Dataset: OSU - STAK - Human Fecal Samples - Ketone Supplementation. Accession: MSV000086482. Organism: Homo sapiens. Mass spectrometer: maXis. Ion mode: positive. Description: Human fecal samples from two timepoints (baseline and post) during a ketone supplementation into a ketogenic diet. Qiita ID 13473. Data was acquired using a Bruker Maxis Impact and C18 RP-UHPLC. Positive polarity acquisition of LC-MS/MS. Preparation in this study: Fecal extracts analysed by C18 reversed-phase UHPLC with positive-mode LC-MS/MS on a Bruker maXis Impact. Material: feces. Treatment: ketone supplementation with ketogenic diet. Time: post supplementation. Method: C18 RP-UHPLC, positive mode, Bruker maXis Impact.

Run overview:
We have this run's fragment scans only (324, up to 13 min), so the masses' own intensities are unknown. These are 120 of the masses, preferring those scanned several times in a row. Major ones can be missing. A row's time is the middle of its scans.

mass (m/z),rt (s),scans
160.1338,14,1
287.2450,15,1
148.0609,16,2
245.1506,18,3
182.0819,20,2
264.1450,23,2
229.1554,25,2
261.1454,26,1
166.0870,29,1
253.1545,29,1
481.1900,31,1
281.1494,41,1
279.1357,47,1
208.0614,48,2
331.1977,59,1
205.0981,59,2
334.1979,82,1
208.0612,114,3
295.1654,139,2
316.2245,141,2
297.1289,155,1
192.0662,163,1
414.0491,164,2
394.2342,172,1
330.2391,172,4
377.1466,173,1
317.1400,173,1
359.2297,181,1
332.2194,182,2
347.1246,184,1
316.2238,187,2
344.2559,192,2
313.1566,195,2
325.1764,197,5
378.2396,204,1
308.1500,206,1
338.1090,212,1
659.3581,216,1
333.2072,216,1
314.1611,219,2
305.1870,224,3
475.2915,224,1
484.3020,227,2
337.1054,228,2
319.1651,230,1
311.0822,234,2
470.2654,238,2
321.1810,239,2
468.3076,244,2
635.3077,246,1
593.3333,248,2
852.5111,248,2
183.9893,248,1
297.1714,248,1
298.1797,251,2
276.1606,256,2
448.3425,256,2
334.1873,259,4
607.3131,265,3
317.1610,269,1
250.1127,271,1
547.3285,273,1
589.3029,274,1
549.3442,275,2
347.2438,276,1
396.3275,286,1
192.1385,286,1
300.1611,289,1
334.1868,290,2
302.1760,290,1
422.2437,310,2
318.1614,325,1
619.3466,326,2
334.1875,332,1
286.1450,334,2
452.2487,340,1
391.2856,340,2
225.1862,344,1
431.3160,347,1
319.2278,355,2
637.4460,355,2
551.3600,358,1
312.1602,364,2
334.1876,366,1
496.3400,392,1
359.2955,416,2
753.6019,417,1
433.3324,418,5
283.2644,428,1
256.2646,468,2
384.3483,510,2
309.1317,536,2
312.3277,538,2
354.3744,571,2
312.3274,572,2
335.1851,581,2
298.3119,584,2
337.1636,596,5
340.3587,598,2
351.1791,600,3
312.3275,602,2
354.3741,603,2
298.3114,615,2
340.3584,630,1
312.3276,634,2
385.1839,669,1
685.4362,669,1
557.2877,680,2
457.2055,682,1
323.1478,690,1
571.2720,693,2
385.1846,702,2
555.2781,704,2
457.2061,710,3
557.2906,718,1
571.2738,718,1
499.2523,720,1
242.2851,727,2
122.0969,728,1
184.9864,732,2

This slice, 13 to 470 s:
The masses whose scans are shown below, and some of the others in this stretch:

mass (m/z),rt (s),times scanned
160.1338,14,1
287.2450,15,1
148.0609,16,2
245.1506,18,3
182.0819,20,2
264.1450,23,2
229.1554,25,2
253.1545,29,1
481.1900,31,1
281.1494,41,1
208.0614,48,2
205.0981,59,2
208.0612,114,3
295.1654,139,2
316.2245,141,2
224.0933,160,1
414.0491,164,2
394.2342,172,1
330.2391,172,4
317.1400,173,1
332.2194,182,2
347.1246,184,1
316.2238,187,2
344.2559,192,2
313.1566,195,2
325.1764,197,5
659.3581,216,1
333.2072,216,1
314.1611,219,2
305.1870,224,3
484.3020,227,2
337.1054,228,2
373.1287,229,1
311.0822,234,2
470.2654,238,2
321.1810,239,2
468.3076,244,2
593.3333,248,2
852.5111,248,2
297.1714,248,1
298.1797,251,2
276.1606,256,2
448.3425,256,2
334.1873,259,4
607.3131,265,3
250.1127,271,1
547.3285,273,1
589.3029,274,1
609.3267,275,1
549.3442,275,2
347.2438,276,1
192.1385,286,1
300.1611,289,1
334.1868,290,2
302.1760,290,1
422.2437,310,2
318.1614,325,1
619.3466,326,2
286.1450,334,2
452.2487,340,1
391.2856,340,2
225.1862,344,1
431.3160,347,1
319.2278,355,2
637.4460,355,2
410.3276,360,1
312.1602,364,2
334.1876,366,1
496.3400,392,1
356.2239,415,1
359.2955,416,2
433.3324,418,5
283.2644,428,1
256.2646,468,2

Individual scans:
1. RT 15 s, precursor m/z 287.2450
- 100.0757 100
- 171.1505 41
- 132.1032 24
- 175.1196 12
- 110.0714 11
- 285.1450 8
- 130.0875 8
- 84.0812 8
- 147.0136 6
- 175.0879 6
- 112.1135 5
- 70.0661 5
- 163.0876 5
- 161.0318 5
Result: Tentative composition C14H31N4O2+.
Structure candidates for C14H30N4O2 [M+H]+, most likely first:
  N1,N12-Diacetylspermine, CC(=O)NCCCNCCCCNCCCNC(C)=O, p=0.40
  not listed, p=0.60
Peak assignments:
  70.0661: C4H8N+
  84.0812: C5H10N+
  100.0757: C5H10NO+
  110.0714: C5H8N3+
  112.1135: C7H14N+
  130.0875: C6H12NO2+
  132.1032: C6H14NO2+
  171.1505: C9H19N2O+
  175.1196: C6H15N4O2+

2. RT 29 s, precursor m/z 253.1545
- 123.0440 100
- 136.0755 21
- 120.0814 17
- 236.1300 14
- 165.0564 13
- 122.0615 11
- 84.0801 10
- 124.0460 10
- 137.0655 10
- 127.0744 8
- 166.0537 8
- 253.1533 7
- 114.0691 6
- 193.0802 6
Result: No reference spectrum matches. Formula candidates: C13H21N2O3+ 0.82. Top candidate: [M+H]+ of C13H20N2O3. If C13H21N2O3+: fragment formulas: 236.1300 C13H18NO3+, 136.0755 C8H10NO+, 123.0440 C7H7O2+, 122.0615 C7H8NO+, 120.0814 C8H10N+, 84.0801 C5H10N+.

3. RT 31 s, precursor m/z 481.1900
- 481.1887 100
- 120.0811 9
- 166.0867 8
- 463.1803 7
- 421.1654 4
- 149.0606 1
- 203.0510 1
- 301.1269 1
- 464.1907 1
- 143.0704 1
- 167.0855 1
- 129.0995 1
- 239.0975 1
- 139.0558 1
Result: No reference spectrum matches. No confident formula. Losses from the precursor: H2O to 463.1803, C2H4O2 to 421.1654, C6H12O6 to 301.1269. Fragments with one fitting formula: 120.0811 C8H10N+. Commonly read as 120.0811 (phenylalanine immonium), though other structures fit.

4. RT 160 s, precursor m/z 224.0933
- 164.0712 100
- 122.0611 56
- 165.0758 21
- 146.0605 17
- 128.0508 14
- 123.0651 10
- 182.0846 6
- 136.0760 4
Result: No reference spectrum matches. Formula candidates: C11H14NO4+ 0.80. Top candidate: [M+H]+ of C11H13NO4. If C11H14NO4+: fragment formulas: 164.0712 C9H10NO2+, 146.0605 C9H8NO+, 128.0508 C9H6N+, 122.0611 C7H8NO+. Losses from the precursor: C2H4O2 to 164.0712.

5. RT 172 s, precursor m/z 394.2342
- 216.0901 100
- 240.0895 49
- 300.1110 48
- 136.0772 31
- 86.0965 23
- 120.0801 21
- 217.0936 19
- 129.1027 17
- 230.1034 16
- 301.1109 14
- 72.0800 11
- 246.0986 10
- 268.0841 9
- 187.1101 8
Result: Tentative composition C20H32N3O5+.
Peak assignments:
  72.0800: C4H10N+
  86.0965: C5H12N+
  120.0801: C8H10N+
  129.1027: C6H13N2O+
  136.0772: C8H10NO+
  216.0901: C12H12N2O2+•
  230.1034: C10H16NO5+

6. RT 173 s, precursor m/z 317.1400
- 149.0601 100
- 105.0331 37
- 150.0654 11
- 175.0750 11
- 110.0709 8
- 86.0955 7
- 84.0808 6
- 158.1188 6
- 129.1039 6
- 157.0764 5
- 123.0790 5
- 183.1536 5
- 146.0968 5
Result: Tentative composition C18H21O5+. This spectrum alone may not be enough to confirm it.
Peak assignments:
  105.0331: C7H5O+
  149.0601: C9H9O2+
  175.0750: C11H11O2+

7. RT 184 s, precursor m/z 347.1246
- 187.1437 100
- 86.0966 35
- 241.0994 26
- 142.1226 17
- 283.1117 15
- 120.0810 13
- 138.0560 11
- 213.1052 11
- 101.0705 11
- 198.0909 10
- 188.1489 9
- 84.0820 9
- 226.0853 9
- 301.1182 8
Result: Tentative composition C17H19N2O6+.

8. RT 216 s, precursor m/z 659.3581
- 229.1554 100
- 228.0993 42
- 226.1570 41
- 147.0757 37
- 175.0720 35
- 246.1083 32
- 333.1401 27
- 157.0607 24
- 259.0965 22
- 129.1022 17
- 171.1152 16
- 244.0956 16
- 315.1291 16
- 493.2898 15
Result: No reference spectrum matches. No confident formula. Fragments with one fitting formula: 157.0607 C6H9N2O3+, 147.0757 C5H11N2O3+.

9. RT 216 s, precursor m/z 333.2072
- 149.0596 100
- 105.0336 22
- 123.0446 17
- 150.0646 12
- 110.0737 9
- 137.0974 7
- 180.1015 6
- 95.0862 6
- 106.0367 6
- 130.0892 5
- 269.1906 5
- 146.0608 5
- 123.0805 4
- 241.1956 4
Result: Likely formula C20H28O4 ([M+H]+, ion C20H29O4+). This scan alone may not settle the call.
Peak assignments:
  95.0862: C7H11+
  105.0336: C7H5O+
  123.0446: C7H7O2+
  123.0805: C8H11O+
  137.0974: C9H13O+
  149.0596: C9H9O2+
  269.1906: C19H25O+ (CH2O2 + H2O lost)

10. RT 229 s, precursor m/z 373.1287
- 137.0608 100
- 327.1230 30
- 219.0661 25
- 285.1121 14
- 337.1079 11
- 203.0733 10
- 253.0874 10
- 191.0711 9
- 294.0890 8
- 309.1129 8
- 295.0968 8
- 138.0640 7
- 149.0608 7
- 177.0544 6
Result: Likely formula C20H20O7 ([M+H]+, ion C20H21O7+).
Peak assignments:
  137.0608: C8H9O2+
  149.0608: C9H9O2+
  177.0544: C10H9O3+
  191.0711: C11H11O3+
  219.0661: C12H11O4+
  253.0874: C16H13O3+
  285.1121: C17H17O4+ (C3H4O3 lost)
  295.0968: C18H15O4+ (C2H6O3 lost)
  309.1129: C19H17O4+ (CH2O2 + H2O lost)
  327.1230: C19H19O5+ (CH2O2 lost)
  337.1079: C20H17O5+ (2 H2O lost)

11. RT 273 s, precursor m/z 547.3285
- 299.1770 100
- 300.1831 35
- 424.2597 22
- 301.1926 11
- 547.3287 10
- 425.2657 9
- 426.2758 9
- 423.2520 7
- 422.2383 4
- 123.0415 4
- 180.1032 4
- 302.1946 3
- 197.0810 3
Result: Likely formula C32H42N4O4 ([M+H]+, ion C32H43N4O4+).
Peak assignments:
  123.0415: C2H7N2O4+
  299.1770: C18H23N2O2+
  301.1926: C18H25N2O2+
  423.2520: C27H35O4+
  424.2597: C25H34N3O3+
  426.2758: C25H36N3O3+
  547.3287: C32H43N4O4+ precursor

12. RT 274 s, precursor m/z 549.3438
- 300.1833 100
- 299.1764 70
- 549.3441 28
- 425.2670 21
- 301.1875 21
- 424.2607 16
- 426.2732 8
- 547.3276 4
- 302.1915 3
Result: Likely formula C32H44N4O4 ([M+H]+, ion C32H45N4O4+). Class: Tetrapyrroles and derivatives. This scan alone may not settle the call.
Peak assignments:
  299.1764: C18H23N2O2+
  300.1833: C18H24N2O2+•
  424.2607: C25H34N3O3+
  425.2670: C27H37O4+
  549.3441: C32H45N4O4+ precursor

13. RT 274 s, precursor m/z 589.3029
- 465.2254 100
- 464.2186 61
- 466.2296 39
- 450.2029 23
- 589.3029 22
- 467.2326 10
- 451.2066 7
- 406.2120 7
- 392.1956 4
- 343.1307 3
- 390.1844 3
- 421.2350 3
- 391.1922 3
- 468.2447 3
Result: Likely formula C33H40N4O6 ([M+H]+, ion C33H41N4O6+). Class: Tetrapyrroles and derivatives.
Structure candidates for C33H40N4O6 [M+H]+, most likely first:
  CC=C1C(=CC2=NC(=Cc3[nH]c(CC4NC(=O)C(CC)=C4C)c(C)c3CCC(=O)O)C(CCC(=O)O)=C2C)NC(=O)C1C (in silico), p=0.13
  not listed, p=0.87
Peak assignments:
  406.2120: C24H28N3O3+
  450.2029: C25H28N3O5+
  464.2186: C26H30N3O5+
  465.2254: C28H33O6+
  589.3029: C33H41N4O6+ precursor

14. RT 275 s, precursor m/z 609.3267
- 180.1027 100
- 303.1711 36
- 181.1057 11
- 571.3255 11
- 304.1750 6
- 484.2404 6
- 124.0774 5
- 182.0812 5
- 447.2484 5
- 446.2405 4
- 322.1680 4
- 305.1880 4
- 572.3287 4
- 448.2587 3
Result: Likely formula C33H44N4O7 ([M+H]+, ion C33H45N4O7+). Class: Tetrapyrroles and derivatives.
Peak assignments:
  180.1027: C10H14NO2+
  182.0812: C9H12NO3+
  303.1711: C17H23N2O3+
  447.2484: C24H35N2O6+

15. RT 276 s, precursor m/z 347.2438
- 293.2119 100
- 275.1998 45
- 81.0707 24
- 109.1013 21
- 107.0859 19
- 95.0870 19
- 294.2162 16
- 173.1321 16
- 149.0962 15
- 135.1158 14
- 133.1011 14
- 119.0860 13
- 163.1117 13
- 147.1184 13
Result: Likely formula C18H34O6 ([M+H]+, ion C18H35O6+). Class: Fatty Acyls.
Peak assignments:
  81.0707: C6H9+
  95.0870: C7H11+
  107.0859: C8H11+
  109.1013: C8H13+
  119.0860: C9H11+
  133.1011: C10H13+
  147.1184: C11H15+
  149.0962: C10H13O+
  163.1117: C11H15O+
  173.1321: C13H17+
  275.1998: C18H27O2+
  293.2119: C18H29O3+ (3 H2O lost)

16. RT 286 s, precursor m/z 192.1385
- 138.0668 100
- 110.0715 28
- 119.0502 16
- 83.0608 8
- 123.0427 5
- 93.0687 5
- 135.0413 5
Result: Tentative composition C12H18NO+. Much of the strong signal is not assigned to this ion.

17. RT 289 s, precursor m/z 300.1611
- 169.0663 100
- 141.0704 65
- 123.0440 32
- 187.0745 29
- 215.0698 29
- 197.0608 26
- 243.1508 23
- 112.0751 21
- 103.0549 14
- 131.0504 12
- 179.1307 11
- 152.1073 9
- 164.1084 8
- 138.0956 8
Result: Tentatively O=C(C=CC=CC=Cc1ccc(O)c(O)c1)N1CCCCC1 (C18H21NO3, [M+H]+).
Structure candidates for C18H21NO3 [M+H]+, most likely first:
  O=C(C=CC=CC=Cc1ccc(O)c(O)c1)N1CCCCC1, p=0.65
  not listed, p=0.35
Peak assignments:
  103.0549: C8H7+
  112.0751: C6H10NO+
  123.0440: C7H7O2+
  131.0504: C9H7O+
  141.0704: C11H9+
  152.1073: C9H14NO+
  164.1084: C10H14NO+
  169.0663: C12H9O+
  179.1307: C11H17NO+•
  187.0745: C12H11O2+
  197.0608: C13H9O2+
  215.0698: C13H11O3+ (C5H11N lost)

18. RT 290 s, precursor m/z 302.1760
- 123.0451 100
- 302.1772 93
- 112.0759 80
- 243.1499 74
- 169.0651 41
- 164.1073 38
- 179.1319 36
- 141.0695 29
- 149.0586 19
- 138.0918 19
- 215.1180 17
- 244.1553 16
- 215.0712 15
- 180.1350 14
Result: Likely formula C18H23NO3 ([M+H]+, ion C18H24NO3+).
Structure candidates for C18H23NO3 [M+H]+, most likely first:
  O=C(C=CC=CCCc1ccc(O)c(O)c1)N1CCCCC1 (in silico), p=0.17
  not listed, p=0.83
Peak assignments:
  112.0759: C6H10NO+
  123.0451: C7H7O2+
  138.0918: C8H12NO+
  141.0695: C11H9+
  164.1073: C10H14NO+
  169.0651: C12H9O+
  179.1319: C11H17NO+•
  215.0712: C13H11O3+ (C5H13N lost)
  302.1772: C18H24NO3+ precursor

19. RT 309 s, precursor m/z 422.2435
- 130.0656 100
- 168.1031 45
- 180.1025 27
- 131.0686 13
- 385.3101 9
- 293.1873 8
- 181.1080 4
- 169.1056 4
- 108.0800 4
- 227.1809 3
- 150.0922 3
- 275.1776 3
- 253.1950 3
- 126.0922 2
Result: Likely formula C25H31N3O3 ([M+H]+, ion C25H32N3O3+).
Peak assignments:
  130.0656: C9H8N+
  168.1031: C9H14NO2+
  180.1025: C10H14NO2+
  293.1873: C16H25N2O3+

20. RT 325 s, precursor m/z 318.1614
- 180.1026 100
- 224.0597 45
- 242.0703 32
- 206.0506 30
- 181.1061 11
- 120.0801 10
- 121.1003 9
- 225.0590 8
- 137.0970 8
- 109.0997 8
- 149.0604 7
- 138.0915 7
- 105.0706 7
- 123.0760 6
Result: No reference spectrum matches. No confident formula. Fragments with one fitting formula: 137.0970 C9H13O+, 105.0706 C8H9+.

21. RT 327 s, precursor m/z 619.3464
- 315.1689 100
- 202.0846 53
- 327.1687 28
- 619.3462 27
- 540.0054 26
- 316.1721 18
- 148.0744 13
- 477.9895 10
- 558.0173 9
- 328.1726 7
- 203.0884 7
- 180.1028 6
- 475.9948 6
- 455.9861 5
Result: Likely Stercobilinogen, CCC1C(=O)NC(Cc2[nH]c(Cc3[nH]c(CC4NC(=O)C(C)C4CC)c(C)c3CCC(=O)O)c(CCC(=O)O)c2C)C1C (C33H48N4O6, [M+Na]+).
Structure candidates for C33H48N4O6 [M+Na]+, most likely first:
  Stercobilinogen, CCC1C(=O)NC(Cc2[nH]c(Cc3[nH]c(CC4NC(=O)C(C)C4CC)c(C)c3CCC(=O)O)c(CCC(=O)O)c2C)C1C, p=0.71
  not listed, p=0.29
Peak assignments:
  148.0744: C7H11NNaO+
  180.1028: C10H14NO2+
  202.0846: C10H13NNaO2+
  619.3462: C33H48N4NaO6+ precursor

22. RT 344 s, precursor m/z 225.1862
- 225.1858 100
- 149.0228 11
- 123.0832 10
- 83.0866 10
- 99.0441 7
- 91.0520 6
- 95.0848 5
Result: Tentative composition C14H25O2+.

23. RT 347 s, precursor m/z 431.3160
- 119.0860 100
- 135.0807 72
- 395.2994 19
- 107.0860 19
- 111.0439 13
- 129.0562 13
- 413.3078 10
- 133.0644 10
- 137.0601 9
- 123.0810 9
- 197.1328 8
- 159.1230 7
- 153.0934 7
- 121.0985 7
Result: Ion formula C27H43O4+; adduct and structure open.
Structure candidates for C27H42O4 [M+H]+, most likely first:
  CC1=C(CCC(C)CO)OC2CC3C4CCC5CC(O)CCC5(C)C4CC(=O)C3(C)C12, p=0.14
  Ruscogenin, CC1CCC2(OC1)OC1CC3C4CC=C5CC(O)CC(O)C5(C)C4CCC3(C)C1C2C, p=0.05
  Pennogenin, CC1CCC2(OC1)OC1CC3C4CC=C5CC(O)CCC5(C)C4CCC3(C)C1(O)C2C, p=0.05
  Hecogenin, CC1CCC2(OC1)OC1CC3C4CCC5CC(O)CCC5(C)C4CC(=O)C3(C)C1C2C, p=0.04
  not listed, p=0.72
Peak assignments:
  107.0860: C8H11+
  111.0439: C6H7O2+
  119.0860: C9H11+
  123.0810: C8H11O+
  133.0644: C9H9O+
  135.0807: C9H11O+
  137.0601: C8H9O2+
  197.1328: C15H17+
  413.3078: C27H41O3+ (H2O lost)

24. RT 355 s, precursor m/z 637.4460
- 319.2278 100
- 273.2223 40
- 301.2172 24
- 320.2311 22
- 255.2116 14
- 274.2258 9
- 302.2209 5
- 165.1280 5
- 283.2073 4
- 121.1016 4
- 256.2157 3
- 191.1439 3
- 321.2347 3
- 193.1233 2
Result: Ion formula C40H61O6+; adduct and structure open.
Peak assignments:
  165.1280: C11H17O+
  255.2116: C19H27+
  273.2223: C19H29O+
  283.2073: C20H27O+
  301.2172: C20H29O2+
  319.2278: C20H31O3+

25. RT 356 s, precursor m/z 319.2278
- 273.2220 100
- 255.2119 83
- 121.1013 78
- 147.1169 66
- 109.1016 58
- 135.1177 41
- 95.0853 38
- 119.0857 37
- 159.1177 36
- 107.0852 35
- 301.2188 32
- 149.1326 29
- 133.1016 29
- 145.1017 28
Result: Ion formula C20H31O3+; adduct and structure open. Class: Prenol lipids.
Peak assignments:
  95.0853: C7H11+
  107.0852: C8H11+
  109.1016: C8H13+
  119.0857: C9H11+
  121.1013: C9H13+
  133.1016: C10H13+
  135.1177: C10H15+
  145.1017: C11H13+
  147.1169: C11H15+
  149.1326: C11H17+
  159.1177: C12H15+
  255.2119: C19H27+ (CH2O2 + H2O lost)
  273.2220: C19H29O+ (CH2O2 lost)
  301.2188: C20H29O2+ (H2O lost)

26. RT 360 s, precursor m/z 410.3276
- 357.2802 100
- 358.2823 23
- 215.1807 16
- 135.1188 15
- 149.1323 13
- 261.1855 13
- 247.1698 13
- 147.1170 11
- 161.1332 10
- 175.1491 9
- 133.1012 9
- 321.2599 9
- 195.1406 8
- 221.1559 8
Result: Formula C24H40O4, ion [M+NH4]+. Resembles Deoxycholic acid (CC(CCC(=O)O)C1CCC2C3CCC4CC(O)CCC4(C)C3CC(O)C12C) but not peak for peak; possibly an isomer. Ambiguous: ChenoDeoxyCholic acid (CC(CCC(=O)O)C1CCC2C3C(O)CC4CC(O)CCC4(C)C3CCC12C) fits too. (Lipids and lipid-like molecules > Steroids and steroid derivatives).
Peak assignments:
  133.1012: C10H13+
  147.1170: C11H15+
  149.1323: C11H17+
  161.1332: C12H17+
  175.1491: C13H19+
  215.1807: C16H23+
  321.2599: C24H33+
  357.2802: C24H37O2+ (2 H2O + NH3 lost)

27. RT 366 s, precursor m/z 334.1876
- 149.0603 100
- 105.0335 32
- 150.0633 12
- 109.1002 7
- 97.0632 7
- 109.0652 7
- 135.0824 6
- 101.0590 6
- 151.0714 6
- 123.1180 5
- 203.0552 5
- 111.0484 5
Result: Likely siloxane background ion. This scan alone may not settle the call.

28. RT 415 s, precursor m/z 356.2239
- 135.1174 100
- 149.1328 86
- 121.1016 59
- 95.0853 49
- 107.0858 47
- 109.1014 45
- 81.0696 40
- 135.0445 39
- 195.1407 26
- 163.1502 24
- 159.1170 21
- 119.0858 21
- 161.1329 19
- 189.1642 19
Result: Tentative composition C22H30NO3+. This scan alone may not settle the call.
Peak assignments:
  81.0696: C6H9+
  95.0853: C7H11+
  107.0858: C8H11+
  109.1014: C8H13+
  119.0858: C9H11+
  121.1016: C9H13+
  135.0445: C8H7O2+
  135.1174: C10H15+
  149.1328: C11H17+
  159.1170: C12H15+
  161.1329: C12H17+
  189.1642: C14H21+

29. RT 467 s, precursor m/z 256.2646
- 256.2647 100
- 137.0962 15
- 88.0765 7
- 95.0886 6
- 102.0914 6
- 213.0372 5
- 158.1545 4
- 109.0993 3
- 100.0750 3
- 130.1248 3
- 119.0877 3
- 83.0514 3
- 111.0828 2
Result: Tentative composition C16H34NO+.

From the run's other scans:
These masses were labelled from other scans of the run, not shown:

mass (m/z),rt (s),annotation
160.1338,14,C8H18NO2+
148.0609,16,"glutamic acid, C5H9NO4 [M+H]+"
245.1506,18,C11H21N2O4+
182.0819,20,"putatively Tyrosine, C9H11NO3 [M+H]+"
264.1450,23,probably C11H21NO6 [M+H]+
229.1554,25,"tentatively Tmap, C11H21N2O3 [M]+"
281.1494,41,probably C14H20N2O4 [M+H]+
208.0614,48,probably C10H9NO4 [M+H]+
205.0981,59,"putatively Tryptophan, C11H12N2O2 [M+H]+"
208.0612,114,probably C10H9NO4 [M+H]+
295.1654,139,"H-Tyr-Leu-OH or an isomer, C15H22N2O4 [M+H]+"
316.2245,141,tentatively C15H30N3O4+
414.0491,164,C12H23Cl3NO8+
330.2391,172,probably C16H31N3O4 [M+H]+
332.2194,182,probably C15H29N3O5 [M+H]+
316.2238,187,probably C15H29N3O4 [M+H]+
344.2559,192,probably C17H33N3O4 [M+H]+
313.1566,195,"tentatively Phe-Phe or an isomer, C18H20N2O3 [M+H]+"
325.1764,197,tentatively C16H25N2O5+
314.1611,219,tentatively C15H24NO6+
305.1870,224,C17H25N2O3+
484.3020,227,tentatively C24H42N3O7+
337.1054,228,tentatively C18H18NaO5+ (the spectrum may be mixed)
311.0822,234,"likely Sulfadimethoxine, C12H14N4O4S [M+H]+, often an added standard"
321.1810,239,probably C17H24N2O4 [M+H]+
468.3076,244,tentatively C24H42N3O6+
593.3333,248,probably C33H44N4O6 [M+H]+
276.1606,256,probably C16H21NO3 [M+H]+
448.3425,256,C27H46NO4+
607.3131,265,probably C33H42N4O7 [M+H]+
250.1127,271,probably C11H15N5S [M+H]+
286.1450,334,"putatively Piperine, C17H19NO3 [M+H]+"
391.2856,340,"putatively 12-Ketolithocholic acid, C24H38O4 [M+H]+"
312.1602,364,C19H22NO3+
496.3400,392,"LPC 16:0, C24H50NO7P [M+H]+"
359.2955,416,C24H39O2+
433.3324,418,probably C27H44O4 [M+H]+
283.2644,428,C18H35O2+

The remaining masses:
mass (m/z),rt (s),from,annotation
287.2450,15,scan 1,tentatively C14H31N4O2+
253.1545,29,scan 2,unlabelled
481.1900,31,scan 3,unlabelled
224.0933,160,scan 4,unlabelled
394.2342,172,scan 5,tentatively C20H32N3O5+
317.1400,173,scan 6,tentatively C18H21O5+
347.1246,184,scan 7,tentatively C17H19N2O6+
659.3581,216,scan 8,unlabelled
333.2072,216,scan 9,probably C20H28O4 [M+H]+
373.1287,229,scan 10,probably C20H20O7 [M+H]+
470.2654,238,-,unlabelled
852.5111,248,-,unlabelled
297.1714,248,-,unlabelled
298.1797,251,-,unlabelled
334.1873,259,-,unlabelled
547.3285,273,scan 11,probably C32H42N4O4 [M+H]+
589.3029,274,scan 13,probably C33H40N4O6 [M+H]+
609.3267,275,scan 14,probably C33H44N4O7 [M+H]+
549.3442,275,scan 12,probably C32H44N4O4 [M+H]+
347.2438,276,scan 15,probably C18H34O6 [M+H]+
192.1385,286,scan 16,tentatively C12H18NO+ (the spectrum may be mixed)
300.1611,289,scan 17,"tentatively O=C(C=CC=CC=Cc1ccc(O)c(O)c1)N1CCCCC1, C18H21NO3 [M+H]+"
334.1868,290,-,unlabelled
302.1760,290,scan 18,probably C18H23NO3 [M+H]+
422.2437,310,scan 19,probably C25H31N3O3 [M+H]+
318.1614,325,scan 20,unlabelled
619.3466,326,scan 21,"likely Stercobilinogen, C33H48N4O6 [M+Na]+"
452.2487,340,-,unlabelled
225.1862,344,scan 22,tentatively C14H25O2+
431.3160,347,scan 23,C27H43O4+
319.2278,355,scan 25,C20H31O3+
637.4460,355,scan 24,C40H61O6+
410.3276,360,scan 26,"tentatively Deoxycholic acid or an isomer, C24H40O4 [M+NH4]+"
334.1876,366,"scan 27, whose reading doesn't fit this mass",unlabelled
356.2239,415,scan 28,tentatively C22H30NO3+
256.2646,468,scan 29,tentatively C16H34NO+